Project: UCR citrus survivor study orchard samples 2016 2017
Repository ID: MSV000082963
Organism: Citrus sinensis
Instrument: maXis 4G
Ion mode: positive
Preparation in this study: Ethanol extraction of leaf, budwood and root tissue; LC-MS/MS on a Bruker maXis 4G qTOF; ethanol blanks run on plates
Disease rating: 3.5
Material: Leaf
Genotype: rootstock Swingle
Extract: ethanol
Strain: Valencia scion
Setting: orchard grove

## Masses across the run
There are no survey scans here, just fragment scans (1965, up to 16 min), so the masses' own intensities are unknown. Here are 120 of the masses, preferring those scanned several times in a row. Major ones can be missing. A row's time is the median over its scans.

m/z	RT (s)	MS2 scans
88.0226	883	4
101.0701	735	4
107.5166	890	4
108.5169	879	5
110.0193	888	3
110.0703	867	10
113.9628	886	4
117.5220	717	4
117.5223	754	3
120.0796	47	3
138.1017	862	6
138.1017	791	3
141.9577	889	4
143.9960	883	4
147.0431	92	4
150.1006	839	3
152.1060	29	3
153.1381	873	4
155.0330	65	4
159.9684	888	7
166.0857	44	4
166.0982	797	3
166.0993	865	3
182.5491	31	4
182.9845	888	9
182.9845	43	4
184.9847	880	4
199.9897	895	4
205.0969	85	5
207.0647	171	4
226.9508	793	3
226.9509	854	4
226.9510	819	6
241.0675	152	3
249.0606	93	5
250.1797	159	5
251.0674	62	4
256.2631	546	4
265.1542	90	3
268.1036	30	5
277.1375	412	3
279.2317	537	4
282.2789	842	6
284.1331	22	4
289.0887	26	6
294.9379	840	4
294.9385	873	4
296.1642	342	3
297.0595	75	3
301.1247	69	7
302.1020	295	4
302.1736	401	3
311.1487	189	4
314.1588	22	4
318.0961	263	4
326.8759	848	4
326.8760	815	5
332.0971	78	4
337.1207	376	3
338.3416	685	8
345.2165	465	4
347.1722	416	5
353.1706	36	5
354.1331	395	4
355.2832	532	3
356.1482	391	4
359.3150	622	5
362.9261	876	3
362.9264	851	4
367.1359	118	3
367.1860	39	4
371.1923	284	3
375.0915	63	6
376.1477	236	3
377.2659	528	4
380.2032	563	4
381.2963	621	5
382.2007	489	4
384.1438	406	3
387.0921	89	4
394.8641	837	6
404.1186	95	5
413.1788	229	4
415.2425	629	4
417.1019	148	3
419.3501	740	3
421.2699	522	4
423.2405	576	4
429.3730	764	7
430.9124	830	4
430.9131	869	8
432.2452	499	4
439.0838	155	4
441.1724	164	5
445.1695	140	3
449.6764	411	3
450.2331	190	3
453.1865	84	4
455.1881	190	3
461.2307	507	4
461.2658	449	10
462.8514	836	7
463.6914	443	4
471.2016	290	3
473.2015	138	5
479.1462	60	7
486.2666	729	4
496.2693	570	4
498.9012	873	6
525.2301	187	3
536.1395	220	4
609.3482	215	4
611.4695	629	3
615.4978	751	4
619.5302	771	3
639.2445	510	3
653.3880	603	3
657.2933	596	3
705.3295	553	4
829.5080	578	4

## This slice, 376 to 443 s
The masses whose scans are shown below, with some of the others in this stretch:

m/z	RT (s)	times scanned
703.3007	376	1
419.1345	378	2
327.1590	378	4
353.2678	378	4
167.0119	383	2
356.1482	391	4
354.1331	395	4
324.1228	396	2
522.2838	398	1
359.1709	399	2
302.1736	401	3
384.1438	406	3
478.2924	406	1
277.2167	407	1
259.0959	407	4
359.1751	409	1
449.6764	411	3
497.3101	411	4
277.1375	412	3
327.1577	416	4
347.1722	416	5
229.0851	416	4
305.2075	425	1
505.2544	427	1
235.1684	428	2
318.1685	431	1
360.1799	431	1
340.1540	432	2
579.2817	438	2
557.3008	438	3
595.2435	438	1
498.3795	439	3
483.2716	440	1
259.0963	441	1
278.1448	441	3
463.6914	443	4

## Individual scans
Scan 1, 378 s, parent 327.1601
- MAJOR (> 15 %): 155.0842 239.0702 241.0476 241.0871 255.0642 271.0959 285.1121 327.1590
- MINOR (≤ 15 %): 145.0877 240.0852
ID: Best ion formula, uncertain: C20H23O4+.

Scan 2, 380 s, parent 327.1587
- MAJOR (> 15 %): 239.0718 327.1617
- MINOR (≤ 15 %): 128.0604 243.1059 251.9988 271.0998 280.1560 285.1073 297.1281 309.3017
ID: Best ion formula, uncertain: C20H23O4+.

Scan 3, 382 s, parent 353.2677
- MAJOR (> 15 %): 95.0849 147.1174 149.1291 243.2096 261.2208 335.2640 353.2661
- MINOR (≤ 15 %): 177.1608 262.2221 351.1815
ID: Ion formula C21H37O4+; adduct and structure open.
Peaks: 95.0849: C7H11+; 147.1174: C11H15+; 243.2096: C18H27+; 261.2208: C18H29O+ (C3H8O3 lost); 353.2661: C21H37O4+ (precursor)

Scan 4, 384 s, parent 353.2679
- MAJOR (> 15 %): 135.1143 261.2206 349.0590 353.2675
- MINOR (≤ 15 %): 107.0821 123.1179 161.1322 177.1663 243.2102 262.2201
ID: Ion formula C21H37O4+; adduct and structure open.
Peaks: 123.1179: C9H15+; 161.1322: C12H17+; 243.2102: C18H27+; 261.2206: C18H29O+ (C3H8O3 lost); 353.2675: C21H37O4+ (precursor)

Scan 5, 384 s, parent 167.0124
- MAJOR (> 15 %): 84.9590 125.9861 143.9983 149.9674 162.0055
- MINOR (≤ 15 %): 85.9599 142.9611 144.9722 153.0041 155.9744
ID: Probably not a sample metabolite as such: calcium adduct ion, CaC5H7N2O2+. This scan alone may not settle the call.

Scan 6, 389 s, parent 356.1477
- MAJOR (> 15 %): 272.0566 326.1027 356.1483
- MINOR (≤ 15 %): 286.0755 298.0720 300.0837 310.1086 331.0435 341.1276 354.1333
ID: Best ion formula, uncertain: C20H22NO5+. This scan alone may not settle the call.

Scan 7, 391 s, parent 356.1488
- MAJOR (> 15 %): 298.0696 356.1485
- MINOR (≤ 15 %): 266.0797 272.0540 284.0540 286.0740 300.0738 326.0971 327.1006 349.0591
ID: Best ion formula, uncertain: C20H22NO5+.

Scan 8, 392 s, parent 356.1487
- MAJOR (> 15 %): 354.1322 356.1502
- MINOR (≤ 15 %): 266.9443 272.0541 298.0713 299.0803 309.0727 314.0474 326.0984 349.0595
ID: Best ion formula, uncertain: C20H22NO5+. This scan alone may not settle the call.

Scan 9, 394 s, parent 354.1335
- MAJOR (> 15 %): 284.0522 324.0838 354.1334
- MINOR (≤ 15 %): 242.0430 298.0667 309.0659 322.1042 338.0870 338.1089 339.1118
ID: Ion formula C20H20NO5+; adduct and structure open.

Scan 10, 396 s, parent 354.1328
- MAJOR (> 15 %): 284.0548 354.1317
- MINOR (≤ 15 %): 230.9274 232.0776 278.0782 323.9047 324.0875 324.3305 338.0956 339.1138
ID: Best ion formula, uncertain: C20H20NO5+.

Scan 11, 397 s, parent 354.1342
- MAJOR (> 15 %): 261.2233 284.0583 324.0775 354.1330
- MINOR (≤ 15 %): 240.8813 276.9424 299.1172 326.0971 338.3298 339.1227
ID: Best ion formula, uncertain: C20H20NO5+. This scan alone may not settle the call.

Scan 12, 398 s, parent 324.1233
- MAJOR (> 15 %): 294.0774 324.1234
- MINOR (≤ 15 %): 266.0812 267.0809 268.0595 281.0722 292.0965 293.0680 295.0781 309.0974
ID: Ion formula C19H18NO4+; adduct and structure open.
Peaks: 266.0812: C16H12NO3+ (C3H6O lost); 268.0595: C15H10NO4+ (C4H8 lost); 292.0965: C18H14NO3+ (CH4O lost); 294.0774: C17H12NO4+ (C2H6 lost); 324.1234: C19H18NO4+ (precursor)

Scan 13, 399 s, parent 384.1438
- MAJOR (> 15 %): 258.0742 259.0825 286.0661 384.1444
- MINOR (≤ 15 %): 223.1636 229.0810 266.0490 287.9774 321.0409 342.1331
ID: Best ion formula, uncertain: C21H22NO6+. This scan alone may not settle the call.

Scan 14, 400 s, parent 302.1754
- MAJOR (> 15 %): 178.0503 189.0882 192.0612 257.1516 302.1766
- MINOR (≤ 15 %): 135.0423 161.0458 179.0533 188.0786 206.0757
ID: Likely formula C18H23NO3 ([M+H]+, ion C18H24NO3+). This scan alone may not settle the call.
Peaks: 178.0503: C9H8NO3+; 257.1516: C17H21O2+ (CH3NO lost); 302.1766: C18H24NO3+ (precursor)

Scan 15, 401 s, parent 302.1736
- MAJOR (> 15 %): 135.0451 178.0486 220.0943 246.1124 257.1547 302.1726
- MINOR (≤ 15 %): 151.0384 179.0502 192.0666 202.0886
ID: Likely formula C18H23NO3 ([M+H]+, ion C18H24NO3+).
Peaks: 135.0451: C8H7O2+; 151.0384: C8H7O3+; 178.0486: C9H8NO3+; 192.0666: C10H10NO3+; 246.1124: C14H16NO3+ (C4H8 lost); 257.1547: C17H21O2+ (CH3NO lost); 302.1726: C18H24NO3+ (precursor)

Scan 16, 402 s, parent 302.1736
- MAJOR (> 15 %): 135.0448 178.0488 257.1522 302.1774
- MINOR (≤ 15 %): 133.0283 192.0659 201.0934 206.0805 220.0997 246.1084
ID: Likely formula C18H23NO3 ([M+H]+, ion C18H24NO3+).
Peaks: 133.0283: C8H5O2+; 135.0448: C8H7O2+; 178.0488: C9H8NO3+; 192.0659: C10H10NO3+; 206.0805: C11H12NO3+ (C7H12 lost); 257.1522: C17H21O2+ (CH3NO lost); 302.1774: C18H24NO3+ (precursor)

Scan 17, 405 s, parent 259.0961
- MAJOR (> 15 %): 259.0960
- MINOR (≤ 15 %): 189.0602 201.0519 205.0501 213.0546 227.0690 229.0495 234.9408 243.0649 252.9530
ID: Ion formula C15H15O4+; adduct and structure open. Class: Coumarins and derivatives.
Peaks: 205.0501: C11H9O4+ (C4H6 lost); 213.0546: C13H9O3+ (C2H6O lost); 227.0690: C14H11O3+ (CH4O lost); 229.0495: C13H9O4+ (C2H6 lost); 243.0649: C14H11O4+ (CH4 lost); 259.0960: C15H15O4+ (precursor)
Candidates for C15H14O4 [M+H]+, with the chance of each: 5-Methoxyseselin, COc1cc2c(c3oc(=O)ccc13)C=CC(C)(C)O2: 0.11; Xanthoxyletin, COc1c2c(cc3oc(=O)ccc13)OC(C)(C)C=C2: 0.06; Alloxanthoxyletin, COc1cc2oc(=O)ccc2c2c1C=CC(C)(C)O2: 0.04; other: 0.79

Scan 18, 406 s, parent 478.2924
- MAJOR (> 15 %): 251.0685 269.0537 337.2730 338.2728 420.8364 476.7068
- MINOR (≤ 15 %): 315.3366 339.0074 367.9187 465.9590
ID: lysophosphatidylethanolamine; LPE 18:2; C23H44NO7P; [M+H]+.
Peaks: 337.2730: C21H37O3+

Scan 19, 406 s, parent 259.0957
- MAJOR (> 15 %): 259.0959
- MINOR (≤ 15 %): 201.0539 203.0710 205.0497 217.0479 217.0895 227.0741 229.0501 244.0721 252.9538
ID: Ion formula C15H15O4+; adduct and structure open.
Peaks: 201.0539: C12H9O3+ (C3H6O lost); 203.0710: C12H11O3+ (C3H4O lost); 205.0497: C11H9O4+ (C4H6 lost); 217.0479: C12H9O4+ (C3H6 lost); 229.0501: C13H9O4+ (C2H6 lost); 259.0959: C15H15O4+ (precursor)
Candidates for C15H14O4 [M+H]+, with the chance of each: Ptaeroxylin, CC1=CCc2c(cc3oc(C)cc(=O)c3c2O)OC1: 0.14; other: 0.86

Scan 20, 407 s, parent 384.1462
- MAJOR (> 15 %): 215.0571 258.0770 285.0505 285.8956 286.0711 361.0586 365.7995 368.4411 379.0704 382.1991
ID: Best ion formula, uncertain: C21H22NO6+. This scan alone may not settle the call.

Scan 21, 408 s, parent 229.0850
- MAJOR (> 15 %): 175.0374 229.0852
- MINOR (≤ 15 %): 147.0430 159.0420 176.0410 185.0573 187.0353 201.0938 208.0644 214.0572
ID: Ion formula C14H13O3+; adduct and structure open. This scan alone may not settle the call.

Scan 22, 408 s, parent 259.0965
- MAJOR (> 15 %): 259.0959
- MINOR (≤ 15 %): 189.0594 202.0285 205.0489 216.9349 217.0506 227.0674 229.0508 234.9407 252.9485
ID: Ion formula C15H15O4+; adduct and structure open.

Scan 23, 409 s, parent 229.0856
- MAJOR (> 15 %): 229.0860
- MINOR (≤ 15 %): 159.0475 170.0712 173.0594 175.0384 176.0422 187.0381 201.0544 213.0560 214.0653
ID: Ion formula C14H13O3+; adduct and structure open.

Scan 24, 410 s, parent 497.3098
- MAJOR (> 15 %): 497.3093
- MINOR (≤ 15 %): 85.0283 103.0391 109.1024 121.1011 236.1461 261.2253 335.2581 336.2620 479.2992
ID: Best ion formula, uncertain: C27H45O8+.
Peaks: 85.0283: C4H5O2+; 103.0391: C4H7O3+; 109.1024: C8H13+; 121.1011: C9H13+; 335.2581: C21H35O3+; 479.2992: C27H43O7+ (H2O lost); 497.3093: C27H45O8+ (precursor)

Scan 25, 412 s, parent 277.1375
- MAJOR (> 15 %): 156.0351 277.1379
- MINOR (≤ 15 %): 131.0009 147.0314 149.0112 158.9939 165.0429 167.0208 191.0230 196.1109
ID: Unknown.

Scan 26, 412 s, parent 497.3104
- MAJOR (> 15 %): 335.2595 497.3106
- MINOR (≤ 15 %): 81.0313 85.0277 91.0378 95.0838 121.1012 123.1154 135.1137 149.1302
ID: Best ion formula, uncertain: C27H45O8+.
Peaks: 85.0277: C4H5O2+; 91.0378: C3H7O3+; 121.1012: C9H13+; 123.1154: C9H15+; 335.2595: C21H35O3+; 497.3106: C27H45O8+ (precursor)

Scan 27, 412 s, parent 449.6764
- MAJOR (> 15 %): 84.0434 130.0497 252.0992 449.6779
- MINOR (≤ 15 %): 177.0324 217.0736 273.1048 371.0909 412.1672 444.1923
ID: Small ions: 130.0497 C5H8NO3+.

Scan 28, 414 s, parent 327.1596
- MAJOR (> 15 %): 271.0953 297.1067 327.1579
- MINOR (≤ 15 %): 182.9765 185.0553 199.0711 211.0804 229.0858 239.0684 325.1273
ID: Best ion formula, uncertain: C20H23O4+.

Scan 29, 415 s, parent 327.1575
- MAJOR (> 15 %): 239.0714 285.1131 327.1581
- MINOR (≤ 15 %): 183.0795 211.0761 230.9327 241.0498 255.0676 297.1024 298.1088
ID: Best ion formula, uncertain: C20H23O4+. This scan alone may not settle the call.

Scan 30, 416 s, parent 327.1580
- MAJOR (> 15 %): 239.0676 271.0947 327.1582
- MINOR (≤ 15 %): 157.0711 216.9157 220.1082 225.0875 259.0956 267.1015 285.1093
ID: Best ion formula, uncertain: C20H23O4+.

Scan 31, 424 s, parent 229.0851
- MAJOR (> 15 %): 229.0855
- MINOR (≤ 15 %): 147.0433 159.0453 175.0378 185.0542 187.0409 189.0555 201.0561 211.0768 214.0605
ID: Ion formula C14H13O3+; adduct and structure open.
Peaks: 147.0433: C9H7O2+ (C5H6O lost); 175.0378: C10H7O3+ (C4H6 lost); 189.0555: C11H9O3+ (C3H4 lost); 201.0561: C12H9O3+ (C2H4 lost); 211.0768: C14H11O2+ (H2O lost); 229.0855: C14H13O3+ (precursor)
Candidates for C14H12O3 [M+H]+, with the chance of each: angenomalin, C=C(C)C1Cc2c(ccc3ccc(=O)oc23)O1: 0.18; other: 0.82

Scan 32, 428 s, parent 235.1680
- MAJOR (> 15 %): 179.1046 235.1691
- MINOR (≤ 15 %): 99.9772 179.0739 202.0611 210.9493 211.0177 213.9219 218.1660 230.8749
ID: Best ion formula, uncertain: C15H23O2+. This scan alone may not settle the call.

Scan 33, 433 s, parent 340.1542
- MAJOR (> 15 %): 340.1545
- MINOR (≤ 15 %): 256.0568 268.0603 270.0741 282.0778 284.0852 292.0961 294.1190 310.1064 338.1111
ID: Best ion formula, uncertain: C20H22NO4+.

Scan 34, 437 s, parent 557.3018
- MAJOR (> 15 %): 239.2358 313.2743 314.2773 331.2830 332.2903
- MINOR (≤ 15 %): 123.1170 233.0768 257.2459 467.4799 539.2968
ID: Likely formula C25H48O11S ([M+H]+, ion C25H49O11S+).
Peaks: 123.1170: C9H15+; 239.2358: C16H31O+; 257.2459: C16H33O2+; 313.2743: C19H37O3+; 331.2830: C19H39O4+

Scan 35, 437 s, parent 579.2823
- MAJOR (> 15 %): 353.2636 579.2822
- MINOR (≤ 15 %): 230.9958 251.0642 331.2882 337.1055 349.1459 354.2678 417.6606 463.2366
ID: Comes out with scan 34, and together they fit one molecule, C25H48O11S, as [M+H]+ there and [M+Na]+ here. So this ion is probably C25H48NaO11S+.

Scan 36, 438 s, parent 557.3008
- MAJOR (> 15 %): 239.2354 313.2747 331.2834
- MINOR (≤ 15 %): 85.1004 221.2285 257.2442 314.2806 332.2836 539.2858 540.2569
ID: Likely formula C25H48O11S ([M+H]+, ion C25H49O11S+). Class: Glycerolipids.
Peaks: 85.1004: C6H13+; 239.2354: C16H31O+; 313.2747: C19H37O3+; 331.2834: C19H39O4+; 539.2858: C25H47O10S+ (H2O lost)

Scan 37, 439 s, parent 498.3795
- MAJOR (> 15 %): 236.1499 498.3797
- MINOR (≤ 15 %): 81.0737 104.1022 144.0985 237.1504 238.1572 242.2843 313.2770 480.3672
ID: Likely formula C28H51NO6 ([M+H]+, ion C28H52NO6+).
Peaks: 236.1499: C10H22NO5+; 242.2843: C16H36N+; 480.3672: C28H50NO5+ (H2O lost); 498.3797: C28H52NO6+ (precursor)

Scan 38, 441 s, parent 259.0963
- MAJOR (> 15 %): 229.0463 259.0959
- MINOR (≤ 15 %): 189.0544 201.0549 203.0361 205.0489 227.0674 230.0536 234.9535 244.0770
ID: Ion formula C15H15O4+; adduct and structure open.

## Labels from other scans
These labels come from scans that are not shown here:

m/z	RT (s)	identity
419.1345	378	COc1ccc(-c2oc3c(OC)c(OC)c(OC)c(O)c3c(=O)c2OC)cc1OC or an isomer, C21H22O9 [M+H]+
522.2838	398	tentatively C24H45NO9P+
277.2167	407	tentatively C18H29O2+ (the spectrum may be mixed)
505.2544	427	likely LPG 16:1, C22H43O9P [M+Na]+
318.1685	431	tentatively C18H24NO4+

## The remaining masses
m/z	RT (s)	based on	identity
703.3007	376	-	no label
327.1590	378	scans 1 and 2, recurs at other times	tentatively C20H23O4+ (perhaps background, or a peak's tail)
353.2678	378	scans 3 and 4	C21H37O4+
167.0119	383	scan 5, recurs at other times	probably a calcium adduct ion (perhaps background, or a peak's tail)
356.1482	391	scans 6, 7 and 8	tentatively C20H22NO5+
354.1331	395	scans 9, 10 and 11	probably C20H20NO5+
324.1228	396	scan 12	C19H18NO4+
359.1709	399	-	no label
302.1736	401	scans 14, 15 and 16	probably C18H23NO3 [M+H]+
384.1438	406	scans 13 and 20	tentatively C21H22NO6+
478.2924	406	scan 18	LPE 18:2, C23H44NO7P [M+H]+
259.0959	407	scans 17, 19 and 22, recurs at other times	C15H15O4+ (perhaps background, or a peak's tail)
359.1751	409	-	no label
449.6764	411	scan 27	no label
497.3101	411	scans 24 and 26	tentatively C27H45O8+
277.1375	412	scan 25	no label
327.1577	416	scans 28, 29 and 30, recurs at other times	tentatively C20H23O4+ (perhaps background, or a peak's tail)
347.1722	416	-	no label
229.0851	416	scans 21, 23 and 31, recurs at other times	probably C14H13O3+ (perhaps background, or a peak's tail)
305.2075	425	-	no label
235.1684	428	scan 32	tentatively C15H23O2+
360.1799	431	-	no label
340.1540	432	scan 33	tentatively C20H22NO4+
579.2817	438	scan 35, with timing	probably [M+Na]+ of the molecule that gives 557.3008 (C25H48O11S)
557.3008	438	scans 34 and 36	probably C25H48O11S [M+H]+
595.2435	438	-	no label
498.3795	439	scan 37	probably C28H51NO6 [M+H]+
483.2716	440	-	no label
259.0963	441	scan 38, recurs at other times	probably C15H15O4+ (perhaps background, or a peak's tail)
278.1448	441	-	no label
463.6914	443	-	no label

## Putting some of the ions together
- At 438 s, 2 masses probably come from one molecule, C25H48O11S: 557.3008 [M+H]+ and 579.2817 [M+Na]+.